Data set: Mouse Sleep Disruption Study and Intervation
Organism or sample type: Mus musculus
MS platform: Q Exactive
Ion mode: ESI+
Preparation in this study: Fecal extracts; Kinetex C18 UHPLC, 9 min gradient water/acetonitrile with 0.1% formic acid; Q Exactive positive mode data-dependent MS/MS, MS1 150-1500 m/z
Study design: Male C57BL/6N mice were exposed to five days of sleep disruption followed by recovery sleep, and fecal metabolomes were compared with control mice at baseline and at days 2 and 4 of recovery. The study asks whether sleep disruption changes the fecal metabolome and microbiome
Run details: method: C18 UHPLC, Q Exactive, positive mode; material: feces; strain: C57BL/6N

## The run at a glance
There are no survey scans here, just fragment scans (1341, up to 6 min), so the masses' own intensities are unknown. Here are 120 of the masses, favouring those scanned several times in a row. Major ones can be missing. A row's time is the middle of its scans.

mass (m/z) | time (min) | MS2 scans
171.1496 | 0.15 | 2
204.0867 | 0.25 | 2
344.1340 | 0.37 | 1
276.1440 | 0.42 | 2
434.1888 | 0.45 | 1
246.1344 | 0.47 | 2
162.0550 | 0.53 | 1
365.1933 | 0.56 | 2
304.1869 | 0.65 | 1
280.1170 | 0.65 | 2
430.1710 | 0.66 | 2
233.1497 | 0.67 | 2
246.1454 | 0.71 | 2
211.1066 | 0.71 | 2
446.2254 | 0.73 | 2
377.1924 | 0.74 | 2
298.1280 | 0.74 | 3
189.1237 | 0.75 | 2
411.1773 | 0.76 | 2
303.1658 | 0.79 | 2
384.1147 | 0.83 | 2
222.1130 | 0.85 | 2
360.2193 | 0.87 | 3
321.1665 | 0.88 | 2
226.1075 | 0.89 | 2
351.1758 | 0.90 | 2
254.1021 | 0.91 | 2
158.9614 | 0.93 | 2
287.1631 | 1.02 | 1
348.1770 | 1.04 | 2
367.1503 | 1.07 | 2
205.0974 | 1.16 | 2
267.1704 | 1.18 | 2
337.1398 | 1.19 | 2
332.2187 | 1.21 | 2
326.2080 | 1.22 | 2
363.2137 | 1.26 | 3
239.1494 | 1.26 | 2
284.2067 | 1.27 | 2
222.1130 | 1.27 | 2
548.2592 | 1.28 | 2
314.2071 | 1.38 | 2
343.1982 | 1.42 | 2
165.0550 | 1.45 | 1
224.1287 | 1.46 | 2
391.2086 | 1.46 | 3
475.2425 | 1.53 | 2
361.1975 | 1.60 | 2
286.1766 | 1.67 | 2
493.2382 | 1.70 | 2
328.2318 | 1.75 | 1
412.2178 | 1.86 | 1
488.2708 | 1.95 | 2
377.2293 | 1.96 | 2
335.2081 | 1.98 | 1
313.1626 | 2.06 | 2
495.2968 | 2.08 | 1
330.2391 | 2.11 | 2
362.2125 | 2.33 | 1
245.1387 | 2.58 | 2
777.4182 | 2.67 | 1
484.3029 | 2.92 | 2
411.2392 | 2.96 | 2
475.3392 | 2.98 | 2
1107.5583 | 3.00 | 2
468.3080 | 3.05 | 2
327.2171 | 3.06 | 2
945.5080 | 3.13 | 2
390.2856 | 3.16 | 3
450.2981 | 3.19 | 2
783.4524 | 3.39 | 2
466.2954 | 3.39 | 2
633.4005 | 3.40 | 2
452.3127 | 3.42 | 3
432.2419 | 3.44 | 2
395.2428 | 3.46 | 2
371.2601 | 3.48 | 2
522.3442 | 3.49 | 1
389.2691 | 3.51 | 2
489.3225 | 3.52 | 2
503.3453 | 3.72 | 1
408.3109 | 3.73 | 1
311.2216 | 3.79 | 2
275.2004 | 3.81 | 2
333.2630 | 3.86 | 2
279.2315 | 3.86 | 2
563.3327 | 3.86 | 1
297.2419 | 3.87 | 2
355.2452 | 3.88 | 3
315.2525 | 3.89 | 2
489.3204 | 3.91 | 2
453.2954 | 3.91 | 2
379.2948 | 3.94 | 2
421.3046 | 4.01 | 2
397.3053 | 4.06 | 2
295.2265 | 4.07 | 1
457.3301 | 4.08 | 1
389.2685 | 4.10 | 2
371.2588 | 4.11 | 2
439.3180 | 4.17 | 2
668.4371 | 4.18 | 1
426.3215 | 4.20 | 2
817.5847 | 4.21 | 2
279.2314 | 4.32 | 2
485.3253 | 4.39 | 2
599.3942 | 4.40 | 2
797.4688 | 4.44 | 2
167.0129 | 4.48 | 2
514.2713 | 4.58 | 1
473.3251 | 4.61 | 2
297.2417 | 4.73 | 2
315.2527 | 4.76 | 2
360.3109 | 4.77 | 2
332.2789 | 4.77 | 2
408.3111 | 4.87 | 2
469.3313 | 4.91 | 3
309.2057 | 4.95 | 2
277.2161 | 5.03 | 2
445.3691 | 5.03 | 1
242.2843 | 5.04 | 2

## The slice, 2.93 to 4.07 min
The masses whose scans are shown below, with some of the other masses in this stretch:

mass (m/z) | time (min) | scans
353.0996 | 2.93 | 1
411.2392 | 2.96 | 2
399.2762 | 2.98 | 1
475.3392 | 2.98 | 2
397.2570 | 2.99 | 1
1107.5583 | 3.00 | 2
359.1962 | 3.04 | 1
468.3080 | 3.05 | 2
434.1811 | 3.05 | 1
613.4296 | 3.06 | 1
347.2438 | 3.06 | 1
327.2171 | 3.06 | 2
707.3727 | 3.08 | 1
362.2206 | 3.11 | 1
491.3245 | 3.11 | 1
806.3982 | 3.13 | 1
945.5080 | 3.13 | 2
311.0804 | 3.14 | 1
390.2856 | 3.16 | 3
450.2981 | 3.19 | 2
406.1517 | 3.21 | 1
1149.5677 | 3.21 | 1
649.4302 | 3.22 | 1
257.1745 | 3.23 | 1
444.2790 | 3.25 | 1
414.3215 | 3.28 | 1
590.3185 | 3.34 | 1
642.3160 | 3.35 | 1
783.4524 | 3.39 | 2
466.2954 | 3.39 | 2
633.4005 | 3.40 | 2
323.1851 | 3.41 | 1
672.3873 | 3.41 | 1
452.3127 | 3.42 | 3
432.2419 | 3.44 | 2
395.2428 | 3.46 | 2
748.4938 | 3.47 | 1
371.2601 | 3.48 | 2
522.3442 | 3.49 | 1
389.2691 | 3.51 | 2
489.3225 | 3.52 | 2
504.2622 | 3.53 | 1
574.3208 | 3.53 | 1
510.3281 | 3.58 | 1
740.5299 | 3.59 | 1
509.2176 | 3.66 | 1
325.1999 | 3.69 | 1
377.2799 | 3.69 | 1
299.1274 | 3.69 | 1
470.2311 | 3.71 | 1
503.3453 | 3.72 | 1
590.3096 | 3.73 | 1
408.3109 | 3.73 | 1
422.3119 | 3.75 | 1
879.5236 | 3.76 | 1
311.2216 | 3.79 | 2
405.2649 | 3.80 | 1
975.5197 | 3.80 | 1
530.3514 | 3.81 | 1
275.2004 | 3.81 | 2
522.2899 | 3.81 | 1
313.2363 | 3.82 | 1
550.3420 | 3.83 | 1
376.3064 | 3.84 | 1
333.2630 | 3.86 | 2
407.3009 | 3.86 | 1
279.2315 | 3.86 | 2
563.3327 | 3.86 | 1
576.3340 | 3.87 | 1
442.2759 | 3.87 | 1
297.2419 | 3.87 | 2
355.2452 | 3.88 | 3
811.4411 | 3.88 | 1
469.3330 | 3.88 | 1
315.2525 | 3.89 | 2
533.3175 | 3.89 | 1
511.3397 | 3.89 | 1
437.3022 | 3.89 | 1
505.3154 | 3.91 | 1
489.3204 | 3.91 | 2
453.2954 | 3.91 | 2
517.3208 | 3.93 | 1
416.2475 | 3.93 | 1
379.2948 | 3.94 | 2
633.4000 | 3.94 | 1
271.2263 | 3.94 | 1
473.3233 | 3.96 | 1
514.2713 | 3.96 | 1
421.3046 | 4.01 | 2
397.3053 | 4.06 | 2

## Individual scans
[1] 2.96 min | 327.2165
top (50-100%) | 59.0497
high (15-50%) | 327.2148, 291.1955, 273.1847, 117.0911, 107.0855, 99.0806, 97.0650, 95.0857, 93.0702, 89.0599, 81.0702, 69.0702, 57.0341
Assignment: Precursor loses 2 H2O to 291.1955, 3 H2O to 273.1847. Small ions: 107.0855 C8H11+, 95.0857 C7H11+, 93.0702 C7H9+, 89.0599 C4H9O2+, 81.0702 C6H9+, 69.0702 C5H9+, 59.0497 C3H7O+, 57.0341 C3H5O+.

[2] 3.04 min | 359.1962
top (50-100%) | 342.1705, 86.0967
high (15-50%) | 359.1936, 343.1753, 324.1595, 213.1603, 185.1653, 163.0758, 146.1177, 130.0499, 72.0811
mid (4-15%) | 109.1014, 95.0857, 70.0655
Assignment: Best ion formula, uncertain: C20H27N2O4+. A better scan would help confirm this. (p = 0.82).
Fragment ions: 70.0655 = C4H8N+ | 72.0811 = C4H10N+ | 86.0967 = C5H12N+ | 95.0857 = C7H11+ | 109.1014 = C8H13+ | 130.0499 = C5H8NO3+ | 146.1177 = C7H16NO2+ | 163.0758 = C10H11O2+ (C10H16N2O2 lost) | 185.1653 = C10H21N2O+ (C10H6O3 lost) | 213.1603 = C11H21N2O2+ (C9H6O2 lost) | 324.1595 = C20H22NO3+ (H2O + NH3 lost) | 342.1705 = C20H24NO4+ (NH3 lost) | 359.1936 = C20H27N2O4+ (precursor)

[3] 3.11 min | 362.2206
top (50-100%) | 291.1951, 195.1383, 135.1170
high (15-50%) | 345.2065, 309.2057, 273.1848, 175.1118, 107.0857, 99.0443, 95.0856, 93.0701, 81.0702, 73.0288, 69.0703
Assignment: Ion C17H32NO7+, likely [M+NH4]+ of C17H28O7; structure open. (p = 0.88).
Fragment ions: 69.0703 = C5H9+ | 73.0288 = C3H5O2+ | 81.0702 = C6H9+ | 93.0701 = C7H9+ | 95.0856 = C7H11+ | 99.0443 = C5H7O2+ | 107.0857 = C8H11+ | 135.1170 = C10H15+ | 175.1118 = C12H15O+ | 195.1383 = C12H19O2+ (C5H13NO5 lost)

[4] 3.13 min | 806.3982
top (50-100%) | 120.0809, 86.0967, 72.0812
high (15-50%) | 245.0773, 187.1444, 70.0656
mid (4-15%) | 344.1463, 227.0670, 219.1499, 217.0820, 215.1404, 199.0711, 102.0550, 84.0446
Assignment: Small ions: 120.0809 C8H10N+, 102.0550 C4H8NO2+, 86.0967 C5H12N+, 84.0446 C4H6NO+, 72.0812 C4H10N+, 70.0656 C4H8N+.

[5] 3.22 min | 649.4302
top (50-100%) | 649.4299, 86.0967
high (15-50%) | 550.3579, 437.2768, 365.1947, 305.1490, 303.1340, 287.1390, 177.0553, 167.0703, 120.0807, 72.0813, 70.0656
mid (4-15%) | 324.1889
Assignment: Ion C31H58N6NaO7+, likely [M+Na]+ of C31H58N6O7; structure open. (p = 0.90). Likely class: Polypeptides. Another ion of the same compound would help confirm this.
Fragment ions: 70.0656 = C4H8N+ | 72.0813 = C4H10N+ | 86.0967 = C5H12N+ | 120.0807 = C8H10N+ | 167.0703 = C9H11O3+ | 177.0553 = C10H9O3+ | 649.4299 = C31H58N6NaO7+ (precursor)

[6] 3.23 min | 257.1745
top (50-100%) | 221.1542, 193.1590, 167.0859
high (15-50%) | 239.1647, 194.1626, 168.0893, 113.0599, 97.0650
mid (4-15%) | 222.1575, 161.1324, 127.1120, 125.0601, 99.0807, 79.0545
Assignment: Ion C14H25O4+, likely [M+H]+ of C14H24O4; structure open. (p = 0.90).
Fragment ions: 79.0545 = C6H7+ (C8H18O4 lost) | 97.0650 = C6H9O+ (C8H16O3 lost) | 99.0807 = C6H11O+ (C8H14O3 lost) | 113.0599 = C6H9O2+ (C8H16O2 lost) | 125.0601 = C7H9O2+ (C7H16O2 lost) | 127.1120 = C8H15O+ (C6H10O3 lost) | 161.1324 = C12H17+ | 193.1590 = C13H21O+ (CH2O2 + H2O lost) | 221.1542 = C14H21O2+ (2 H2O lost) | 239.1647 = C14H23O3+ (H2O lost)

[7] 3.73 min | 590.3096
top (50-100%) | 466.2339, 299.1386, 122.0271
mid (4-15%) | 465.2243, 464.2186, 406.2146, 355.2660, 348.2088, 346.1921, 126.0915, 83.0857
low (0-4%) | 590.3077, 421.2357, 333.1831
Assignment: Formula candidates: C28H49NO10P+ 0.17. Small ions: 83.0857 C6H11+.

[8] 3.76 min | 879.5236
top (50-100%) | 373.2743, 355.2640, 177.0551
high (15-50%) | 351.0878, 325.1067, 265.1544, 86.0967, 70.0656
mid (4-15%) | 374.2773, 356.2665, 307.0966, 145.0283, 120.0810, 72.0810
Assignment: Small ions: 120.0810 C8H10N+, 86.0967 C5H12N+, 72.0810 C4H10N+, 70.0656 C4H8N+.

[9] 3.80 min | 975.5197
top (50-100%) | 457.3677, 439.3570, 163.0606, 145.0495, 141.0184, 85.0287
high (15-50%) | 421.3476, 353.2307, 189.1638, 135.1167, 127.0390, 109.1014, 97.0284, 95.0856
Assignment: Small ions: 135.1167 C10H15+, 109.1014 C8H13+, 95.0856 C7H11+, 85.0287 C4H5O2+.

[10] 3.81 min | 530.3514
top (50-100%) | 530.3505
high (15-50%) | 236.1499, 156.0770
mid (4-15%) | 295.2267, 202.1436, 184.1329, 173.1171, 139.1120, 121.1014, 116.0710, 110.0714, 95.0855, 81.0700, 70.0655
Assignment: Small ions: 121.1014 C9H13+, 116.0710 C5H10NO2+, 95.0855 C7H11+, 81.0700 C6H9+, 70.0655 C4H8N+.

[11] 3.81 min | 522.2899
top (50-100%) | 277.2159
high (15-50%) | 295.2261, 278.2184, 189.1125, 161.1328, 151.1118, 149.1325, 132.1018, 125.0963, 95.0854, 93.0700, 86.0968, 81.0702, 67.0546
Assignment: Formula candidates: C24H44NO11+ 0.35. Small ions: 161.1328 C12H17+, 149.1325 C11H17+, 95.0854 C7H11+, 93.0700 C7H9+, 86.0968 C5H12N+, 81.0702 C6H9+, 67.0546 C5H7+.

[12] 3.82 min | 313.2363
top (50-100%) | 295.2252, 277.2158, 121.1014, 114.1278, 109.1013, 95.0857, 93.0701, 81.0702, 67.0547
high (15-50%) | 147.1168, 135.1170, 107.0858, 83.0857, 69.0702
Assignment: Precursor loses H2O to 295.2252, 2 H2O to 277.2158. Small ions: 135.1170 C10H15+, 121.1014 C9H13+, 114.1278 C7H16N+, 109.1013 C8H13+, 107.0858 C8H11+, 95.0857 C7H11+, 93.0701 C7H9+, 83.0857 C6H11+, 81.0702 C6H9+, 69.0702 C5H9+, 67.0547 C5H7+.

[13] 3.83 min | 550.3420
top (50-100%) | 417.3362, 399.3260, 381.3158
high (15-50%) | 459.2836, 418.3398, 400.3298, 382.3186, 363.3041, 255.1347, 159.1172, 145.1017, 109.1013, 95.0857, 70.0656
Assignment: The ion is C27H52NO8S+.

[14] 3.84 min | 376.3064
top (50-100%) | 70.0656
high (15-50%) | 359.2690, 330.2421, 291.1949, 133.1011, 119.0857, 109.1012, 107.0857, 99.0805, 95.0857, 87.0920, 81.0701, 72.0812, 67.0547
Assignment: Best ion formula, uncertain: C20H42NO5+. (p = 0.59).
Fragment ions: 67.0547 = C5H7+ | 81.0701 = C6H9+ | 95.0857 = C7H11+ | 99.0805 = C6H11O+ | 107.0857 = C8H11+ | 109.1012 = C8H13+ | 119.0857 = C9H11+ | 133.1011 = C10H13+

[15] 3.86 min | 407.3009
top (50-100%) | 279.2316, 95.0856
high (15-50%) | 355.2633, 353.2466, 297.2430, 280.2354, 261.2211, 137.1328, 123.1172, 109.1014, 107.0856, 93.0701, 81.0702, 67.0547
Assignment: Ion C21H43O7+, likely [M+H]+ of C21H42O7; structure open. A better scan would help confirm this. (p = 0.71).
Fragment ions: 67.0547 = C5H7+ | 81.0702 = C6H9+ | 93.0701 = C7H9+ | 95.0856 = C7H11+ | 107.0856 = C8H11+ | 109.1014 = C8H13+ | 123.1172 = C9H15+ | 137.1328 = C10H17+ | 261.2211 = C18H29O+ | 279.2316 = C18H31O2+ | 297.2430 = C18H33O3+

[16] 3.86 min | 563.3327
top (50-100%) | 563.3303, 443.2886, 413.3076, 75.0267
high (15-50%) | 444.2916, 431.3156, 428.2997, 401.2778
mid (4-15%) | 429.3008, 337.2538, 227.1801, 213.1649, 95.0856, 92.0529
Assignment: Precursor loses C6H10O5 to 401.2778. Small ions: 95.0856 C7H11+.

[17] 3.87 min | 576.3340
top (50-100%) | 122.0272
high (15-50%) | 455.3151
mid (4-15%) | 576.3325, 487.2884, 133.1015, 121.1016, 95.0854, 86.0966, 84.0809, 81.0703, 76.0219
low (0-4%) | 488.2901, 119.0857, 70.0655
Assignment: Formula candidates: C32H50NO6S+ 0.13. Small ions: 121.1016 C9H13+, 95.0854 C7H11+, 86.0966 C5H12N+.

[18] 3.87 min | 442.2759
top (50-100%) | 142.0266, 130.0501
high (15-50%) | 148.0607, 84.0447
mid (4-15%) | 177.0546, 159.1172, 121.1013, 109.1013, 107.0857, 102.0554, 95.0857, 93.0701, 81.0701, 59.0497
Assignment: Best ion formula, uncertain: C21H41NNaO7+. Another ion of the same compound would help confirm this. (p = 0.63).
Fragment ions: 59.0497 = C3H7O+ | 81.0701 = C6H9+ | 84.0447 = C4H6NO+ | 93.0701 = C7H9+ | 95.0857 = C7H11+ | 102.0554 = C4H8NO2+ | 107.0857 = C8H11+ | 109.1013 = C8H13+ | 121.1013 = C9H13+ | 130.0501 = C5H8NO3+ | 148.0607 = C5H10NO4+ | 159.1172 = C12H15+ | 177.0546 = C10H9O3+

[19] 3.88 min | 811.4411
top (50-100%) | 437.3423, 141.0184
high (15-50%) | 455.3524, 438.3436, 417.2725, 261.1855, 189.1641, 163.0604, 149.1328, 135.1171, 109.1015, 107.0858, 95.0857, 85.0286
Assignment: [M+H]+ of C42H66O15; a weak lead is Spinasaponin B, CC1(C)CCC2(C(=O)O)CCC3(C)C(=CCC4C5(C)CCC(OC6OC(C(=O)O)C(O)C(OC7OC(CO)C(O)C(O)C7O)C6O)C(C)(CO)C5CCC43C)C2C1 or something close to it. A better scan would help confirm this. (p = 0.60).
Fragment ions: 85.0286 = C4H5O2+ | 95.0857 = C7H11+ | 107.0858 = C8H11+ | 109.1015 = C8H13+ | 135.1171 = C10H15+ | 141.0184 = C6H5O4+ | 149.1328 = C11H17+ | 163.0604 = C6H11O5+ | 189.1641 = C14H21+ | 261.1855 = C17H25O2+ | 437.3423 = C30H45O2+ | 455.3524 = C30H47O3+

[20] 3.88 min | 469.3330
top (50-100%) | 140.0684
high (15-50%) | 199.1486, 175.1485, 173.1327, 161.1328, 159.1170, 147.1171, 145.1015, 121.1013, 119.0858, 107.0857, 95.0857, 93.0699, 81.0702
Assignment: The ion is C30H45O4+. (p = 1.00).
Fragment ions: 81.0702 = C6H9+ | 93.0699 = C7H9+ | 95.0857 = C7H11+ | 107.0857 = C8H11+ | 119.0858 = C9H11+ | 121.1013 = C9H13+ | 145.1015 = C11H13+ | 147.1171 = C11H15+ | 159.1170 = C12H15+ | 161.1328 = C12H17+ | 173.1327 = C13H17+ | 175.1485 = C13H19+ | 199.1486 = C15H19+

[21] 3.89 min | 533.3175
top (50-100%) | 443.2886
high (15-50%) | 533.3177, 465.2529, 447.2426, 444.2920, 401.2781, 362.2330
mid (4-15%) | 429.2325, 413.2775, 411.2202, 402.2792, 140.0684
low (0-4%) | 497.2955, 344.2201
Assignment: Best ion formula, uncertain: C27H46N2NaO7+. Another ion of the same compound would help confirm this. (p = 0.65).
Fragment ions: 140.0684 = C5H11NNaO2+ | 401.2781 = C22H38N2NaO3+ (C5H8O4 lost) | 533.3177 = C27H46N2NaO7+ (precursor)

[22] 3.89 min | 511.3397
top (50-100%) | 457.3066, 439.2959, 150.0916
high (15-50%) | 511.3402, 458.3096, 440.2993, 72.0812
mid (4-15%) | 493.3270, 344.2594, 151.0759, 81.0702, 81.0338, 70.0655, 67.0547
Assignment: Ion C27H47N2O7+, likely [M+H]+ of C27H46N2O7; structure open. A better scan would help confirm this. (p = 0.72).
Fragment ions: 67.0547 = C5H7+ | 70.0655 = C4H8N+ | 72.0812 = C4H10N+ | 81.0338 = C5H5O+ | 81.0702 = C6H9+ | 150.0916 = C9H12NO+ | 151.0759 = C9H11O2+ | 344.2594 = C22H34NO2+ (C5H13NO5 lost) | 439.2959 = C27H39N2O3+ | 457.3066 = C27H41N2O4+ (3 H2O lost) | 493.3270 = C27H45N2O6+ (H2O lost) | 511.3402 = C27H47N2O7+ (precursor)

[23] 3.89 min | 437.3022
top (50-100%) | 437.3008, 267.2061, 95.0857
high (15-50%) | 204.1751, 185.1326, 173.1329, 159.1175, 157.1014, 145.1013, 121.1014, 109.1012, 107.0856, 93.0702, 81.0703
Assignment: Formula candidates: C24H41N2O5+ 0.67. If right, neutral C24H40N2O5, [M+H]+. Under C24H41N2O5+: fragments: 267.2061 C15H27N2O2+, 204.1751 C14H22N+, 185.1326 C14H17+, 173.1329 C13H17+, 159.1175 C12H15+, 157.1014 C12H13+, 145.1013 C11H13+, 121.1014 C9H13+, 109.1012 C8H13+, 107.0856 C8H11+, 95.0857 C7H11+, 93.0702 C7H9+, 81.0703 C6H9+.

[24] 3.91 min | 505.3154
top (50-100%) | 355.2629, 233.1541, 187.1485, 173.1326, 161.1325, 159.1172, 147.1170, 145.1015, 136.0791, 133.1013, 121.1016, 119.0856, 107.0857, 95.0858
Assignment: Small ions: 173.1326 C13H17+, 161.1325 C12H17+, 159.1172 C12H15+, 147.1170 C11H15+, 145.1015 C11H13+, 133.1013 C10H13+, 121.1016 C9H13+, 119.0856 C9H11+, 107.0857 C8H11+, 95.0858 C7H11+.

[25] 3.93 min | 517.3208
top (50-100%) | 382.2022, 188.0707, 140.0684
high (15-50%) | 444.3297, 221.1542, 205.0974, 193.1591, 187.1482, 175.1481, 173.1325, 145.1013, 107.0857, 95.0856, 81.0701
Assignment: Small ions: 173.1325 C13H17+, 145.1013 C11H13+, 107.0857 C8H11+, 95.0856 C7H11+, 81.0701 C6H9+.

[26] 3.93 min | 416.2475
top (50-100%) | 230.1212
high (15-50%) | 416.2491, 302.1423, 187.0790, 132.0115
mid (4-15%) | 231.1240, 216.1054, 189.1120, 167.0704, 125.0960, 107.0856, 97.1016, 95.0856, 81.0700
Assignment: Best ion formula, uncertain: C21H38NO5S+. A better scan would help confirm this. (p = 0.63).
Fragment ions: 81.0700 = C6H9+ | 95.0856 = C7H11+ | 97.1016 = C7H13+ | 107.0856 = C8H11+ | 125.0960 = C8H13O+ | 132.0115 = C4H6NO2S+ | 167.0704 = C9H11O3+ | 187.0790 = C9H15O2S+ | 189.1120 = C9H17O4+ | 216.1054 = C10H18NO2S+ | 230.1212 = C11H20NO2S+ (C10H18O3 lost) | 302.1423 = C14H24NO4S+ (C7H14O lost) | 416.2491 = C21H38NO5S+ (precursor)

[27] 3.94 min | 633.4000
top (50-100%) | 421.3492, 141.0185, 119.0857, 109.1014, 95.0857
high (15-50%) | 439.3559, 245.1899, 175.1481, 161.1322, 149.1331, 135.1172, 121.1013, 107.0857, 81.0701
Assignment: Small ions: 161.1322 C12H17+, 149.1331 C11H17+, 135.1172 C10H15+, 121.1013 C9H13+, 119.0857 C9H11+, 109.1014 C8H13+, 107.0857 C8H11+, 95.0857 C7H11+, 81.0701 C6H9+.

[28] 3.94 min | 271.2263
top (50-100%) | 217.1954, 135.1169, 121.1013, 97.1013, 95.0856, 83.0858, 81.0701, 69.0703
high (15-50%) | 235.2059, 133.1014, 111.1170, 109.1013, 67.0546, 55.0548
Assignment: The ion is C16H31O3+. (p = 1.00). Likely class: Fatty Acyls.
Fragment ions: 55.0548 = C4H7+ | 67.0546 = C5H7+ | 69.0703 = C5H9+ | 81.0701 = C6H9+ (C10H22O3 lost) | 83.0858 = C6H11+ (C10H20O3 lost) | 95.0856 = C7H11+ (C9H20O3 lost) | 97.1013 = C7H13+ (C9H18O3 lost) | 109.1013 = C8H13+ (C8H18O3 lost) | 111.1170 = C8H15+ (C8H16O3 lost) | 121.1013 = C9H13+ | 133.1014 = C10H13+ | 135.1169 = C10H15+ | 217.1954 = C16H25+ (3 H2O lost) | 235.2059 = C16H27O+ (2 H2O lost)

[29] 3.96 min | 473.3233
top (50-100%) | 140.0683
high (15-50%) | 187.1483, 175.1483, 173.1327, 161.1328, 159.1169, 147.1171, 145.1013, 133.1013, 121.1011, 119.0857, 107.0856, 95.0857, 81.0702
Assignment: Best ion formula, uncertain: C29H45O5+. (p = 0.78).
Fragment ions: 81.0702 = C6H9+ | 95.0857 = C7H11+ | 107.0856 = C8H11+ | 119.0857 = C9H11+ | 121.1011 = C9H13+ | 133.1013 = C10H13+ | 145.1013 = C11H13+ | 147.1171 = C11H15+ | 159.1169 = C12H15+ | 161.1328 = C12H17+ | 173.1327 = C13H17+ | 175.1483 = C13H19+ | 187.1483 = C14H19+

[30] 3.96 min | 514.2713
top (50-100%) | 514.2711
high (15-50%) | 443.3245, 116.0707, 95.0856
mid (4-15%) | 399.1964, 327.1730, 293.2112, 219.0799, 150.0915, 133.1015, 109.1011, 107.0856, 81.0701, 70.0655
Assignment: Small ions: 133.1015 C10H13+, 116.0707 C5H10NO2+, 109.1011 C8H13+, 107.0856 C8H11+, 95.0856 C7H11+, 81.0701 C6H9+, 70.0655 C4H8N+.

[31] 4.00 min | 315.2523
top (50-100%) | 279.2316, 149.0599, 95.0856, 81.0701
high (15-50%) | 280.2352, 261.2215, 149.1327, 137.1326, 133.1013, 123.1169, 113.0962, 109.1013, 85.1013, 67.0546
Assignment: Tentatively the lipid FA 18:1;O2 (C18H34O4, [M+H]+). (p = 0.52).
Fragment ions: 67.0546 = C5H7+ | 81.0701 = C6H9+ | 85.1013 = C6H13+ | 95.0856 = C7H11+ | 109.1013 = C8H13+ | 113.0962 = C7H13O+ | 123.1169 = C9H15+ (C9H20O4 lost) | 133.1013 = C10H13+ | 137.1326 = C10H17+ (C8H18O4 lost) | 149.1327 = C11H17+ | 261.2215 = C18H29O+ (3 H2O lost) | 279.2316 = C18H31O2+ (2 H2O lost)

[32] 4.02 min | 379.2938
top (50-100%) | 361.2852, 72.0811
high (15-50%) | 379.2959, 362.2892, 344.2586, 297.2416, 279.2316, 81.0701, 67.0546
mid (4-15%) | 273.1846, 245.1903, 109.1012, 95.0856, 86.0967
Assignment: Best ion formula, uncertain: C22H39N2O3+. (p = 0.79).
Fragment ions: 67.0546 = C5H7+ | 72.0811 = C4H10N+ | 81.0701 = C6H9+ | 86.0967 = C5H12N+ | 95.0856 = C7H11+ | 109.1012 = C8H13+ | 245.1903 = C17H25O+ (C5H14N2O2 lost) | 279.2316 = C18H31O2+ (C4H8N2O lost) | 297.2416 = C18H33O3+ (C4H6N2 lost) | 344.2586 = C22H34NO2+ (H2O + NH3 lost) | 361.2852 = C22H37N2O2+ (H2O lost) | 379.2959 = C22H39N2O3+ (precursor)

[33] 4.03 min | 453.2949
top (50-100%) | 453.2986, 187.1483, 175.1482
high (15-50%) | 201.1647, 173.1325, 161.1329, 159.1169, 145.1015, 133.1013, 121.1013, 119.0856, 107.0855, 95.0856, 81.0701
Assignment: Formula candidates: C24H41N2O6+ 0.57. If right, neutral C24H40N2O6, [M+H]+. Under C24H41N2O6+: fragment formulas: 201.1647 C15H21+, 187.1483 C14H19+, 175.1482 C13H19+, 173.1325 C13H17+, 161.1329 C12H17+, 159.1169 C12H15+, 145.1015 C11H13+, 133.1013 C10H13+, 121.1013 C9H13+, 119.0856 C9H11+, 107.0855 C8H11+, 95.0856 C7H11+, 81.0701 C6H9+.

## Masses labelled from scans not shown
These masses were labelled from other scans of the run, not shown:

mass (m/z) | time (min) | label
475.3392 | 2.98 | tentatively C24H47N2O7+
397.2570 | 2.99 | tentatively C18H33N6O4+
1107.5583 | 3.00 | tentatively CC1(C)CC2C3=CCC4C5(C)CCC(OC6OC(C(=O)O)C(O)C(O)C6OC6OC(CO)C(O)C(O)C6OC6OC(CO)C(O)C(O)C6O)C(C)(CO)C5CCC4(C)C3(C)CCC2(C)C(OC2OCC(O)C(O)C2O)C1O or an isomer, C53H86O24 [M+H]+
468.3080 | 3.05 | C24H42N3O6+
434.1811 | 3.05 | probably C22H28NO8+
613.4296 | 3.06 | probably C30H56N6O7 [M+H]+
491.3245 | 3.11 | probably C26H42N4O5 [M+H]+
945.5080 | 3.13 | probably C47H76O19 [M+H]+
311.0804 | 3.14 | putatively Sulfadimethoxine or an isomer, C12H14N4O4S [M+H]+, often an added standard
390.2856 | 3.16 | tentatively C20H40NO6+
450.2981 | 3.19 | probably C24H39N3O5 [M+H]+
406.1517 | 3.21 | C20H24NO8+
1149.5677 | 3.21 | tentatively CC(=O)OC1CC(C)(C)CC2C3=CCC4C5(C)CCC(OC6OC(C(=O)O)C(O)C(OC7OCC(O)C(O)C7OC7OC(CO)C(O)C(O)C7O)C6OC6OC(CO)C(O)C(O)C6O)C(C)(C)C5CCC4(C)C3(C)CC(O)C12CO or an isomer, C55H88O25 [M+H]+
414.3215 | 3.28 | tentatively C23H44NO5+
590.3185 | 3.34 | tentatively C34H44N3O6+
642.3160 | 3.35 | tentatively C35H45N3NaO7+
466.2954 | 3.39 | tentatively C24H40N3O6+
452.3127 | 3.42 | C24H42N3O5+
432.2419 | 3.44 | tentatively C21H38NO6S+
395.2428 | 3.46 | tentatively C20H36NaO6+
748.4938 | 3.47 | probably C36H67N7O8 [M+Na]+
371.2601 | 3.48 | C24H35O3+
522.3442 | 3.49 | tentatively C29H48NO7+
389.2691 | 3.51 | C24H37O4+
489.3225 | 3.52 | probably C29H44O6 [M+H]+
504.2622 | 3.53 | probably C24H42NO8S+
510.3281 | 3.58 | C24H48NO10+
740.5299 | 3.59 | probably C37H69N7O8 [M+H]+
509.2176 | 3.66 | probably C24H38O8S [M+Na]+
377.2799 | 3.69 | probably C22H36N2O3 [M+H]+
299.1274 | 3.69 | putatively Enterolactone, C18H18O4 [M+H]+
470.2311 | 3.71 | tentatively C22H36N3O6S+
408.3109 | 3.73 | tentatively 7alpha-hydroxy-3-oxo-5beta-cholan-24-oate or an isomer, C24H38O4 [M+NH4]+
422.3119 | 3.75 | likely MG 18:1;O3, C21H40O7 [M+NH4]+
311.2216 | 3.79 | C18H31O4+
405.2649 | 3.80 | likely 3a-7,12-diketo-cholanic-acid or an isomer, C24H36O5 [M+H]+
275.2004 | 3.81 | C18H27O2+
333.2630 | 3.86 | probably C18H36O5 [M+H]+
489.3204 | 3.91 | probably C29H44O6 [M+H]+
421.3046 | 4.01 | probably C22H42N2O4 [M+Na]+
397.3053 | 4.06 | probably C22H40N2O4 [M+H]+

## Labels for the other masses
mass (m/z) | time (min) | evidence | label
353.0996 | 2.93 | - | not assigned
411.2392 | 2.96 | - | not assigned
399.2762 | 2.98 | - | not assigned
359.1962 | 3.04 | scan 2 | tentatively C20H27N2O4+
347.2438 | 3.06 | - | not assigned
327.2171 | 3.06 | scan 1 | not assigned
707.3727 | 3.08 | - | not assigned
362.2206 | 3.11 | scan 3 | probably C17H28O7 [M+NH4]+
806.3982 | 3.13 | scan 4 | not assigned
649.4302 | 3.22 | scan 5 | probably C31H58N6O7 [M+Na]+
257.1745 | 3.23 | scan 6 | probably C14H24O4 [M+H]+
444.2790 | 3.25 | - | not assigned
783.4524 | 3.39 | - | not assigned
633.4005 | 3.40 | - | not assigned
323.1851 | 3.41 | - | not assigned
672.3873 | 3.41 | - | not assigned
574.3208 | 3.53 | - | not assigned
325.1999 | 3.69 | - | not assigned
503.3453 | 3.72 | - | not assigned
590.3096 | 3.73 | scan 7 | not assigned
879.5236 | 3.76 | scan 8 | not assigned
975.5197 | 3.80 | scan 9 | not assigned
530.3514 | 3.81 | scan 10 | not assigned
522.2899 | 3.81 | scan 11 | not assigned
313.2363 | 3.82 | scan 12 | not assigned
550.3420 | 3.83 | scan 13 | probably C27H52NO8S+
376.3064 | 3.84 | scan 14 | tentatively C20H42NO5+
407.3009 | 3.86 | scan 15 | probably C21H42O7 [M+H]+
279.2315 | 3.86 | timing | probably [M+H-2H2O]+ of the molecule that gives 315.2525 (tentatively FA 18:1;O2)
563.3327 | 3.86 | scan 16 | not assigned
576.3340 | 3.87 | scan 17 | not assigned
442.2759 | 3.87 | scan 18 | tentatively C21H41NNaO7+
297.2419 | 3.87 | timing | probably [M+H-H2O]+ of the molecule that gives 315.2525 (tentatively FA 18:1;O2)
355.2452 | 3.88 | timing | probably [M+Na]+ of the molecule that gives 333.2630 (C18H36O5)
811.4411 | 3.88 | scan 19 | tentatively Spinasaponin B or an isomer, C42H66O15 [M+H]+
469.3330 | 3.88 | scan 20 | C30H45O4+
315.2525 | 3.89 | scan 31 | tentatively FA 18:1;O2, C18H34O4 [M+H]+
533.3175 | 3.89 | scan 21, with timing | probably [M+Na]+ of the molecule that gives 511.3397 (C27H46N2O7)
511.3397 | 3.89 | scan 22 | probably C27H46N2O7 [M+H]+
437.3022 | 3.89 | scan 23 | not assigned
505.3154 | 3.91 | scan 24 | not assigned
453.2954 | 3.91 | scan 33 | not assigned
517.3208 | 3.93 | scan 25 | not assigned
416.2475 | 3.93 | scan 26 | tentatively C21H38NO5S+
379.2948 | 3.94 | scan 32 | tentatively C22H39N2O3+
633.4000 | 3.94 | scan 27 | not assigned
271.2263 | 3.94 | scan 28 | C16H31O3+
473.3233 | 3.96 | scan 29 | tentatively C29H45O5+
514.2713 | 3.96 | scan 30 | not assigned

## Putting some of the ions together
- At 3.86 min, 2 masses probably come from one molecule, C18H36O5: 333.2630 [M+H]+ and 355.2452 [M+Na]+.
- At 3.89 min, 3 masses probably come from one molecule, tentatively FA 18:1;O2 (C18H34O4): 315.2525 [M+H]+, 297.2419 [M+H-H2O]+ and 279.2315 [M+H-2H2O]+.
- At 3.89 min, 2 masses probably come from one molecule, C27H46N2O7: 511.3397 [M+H]+ and 533.3175 [M+Na]+.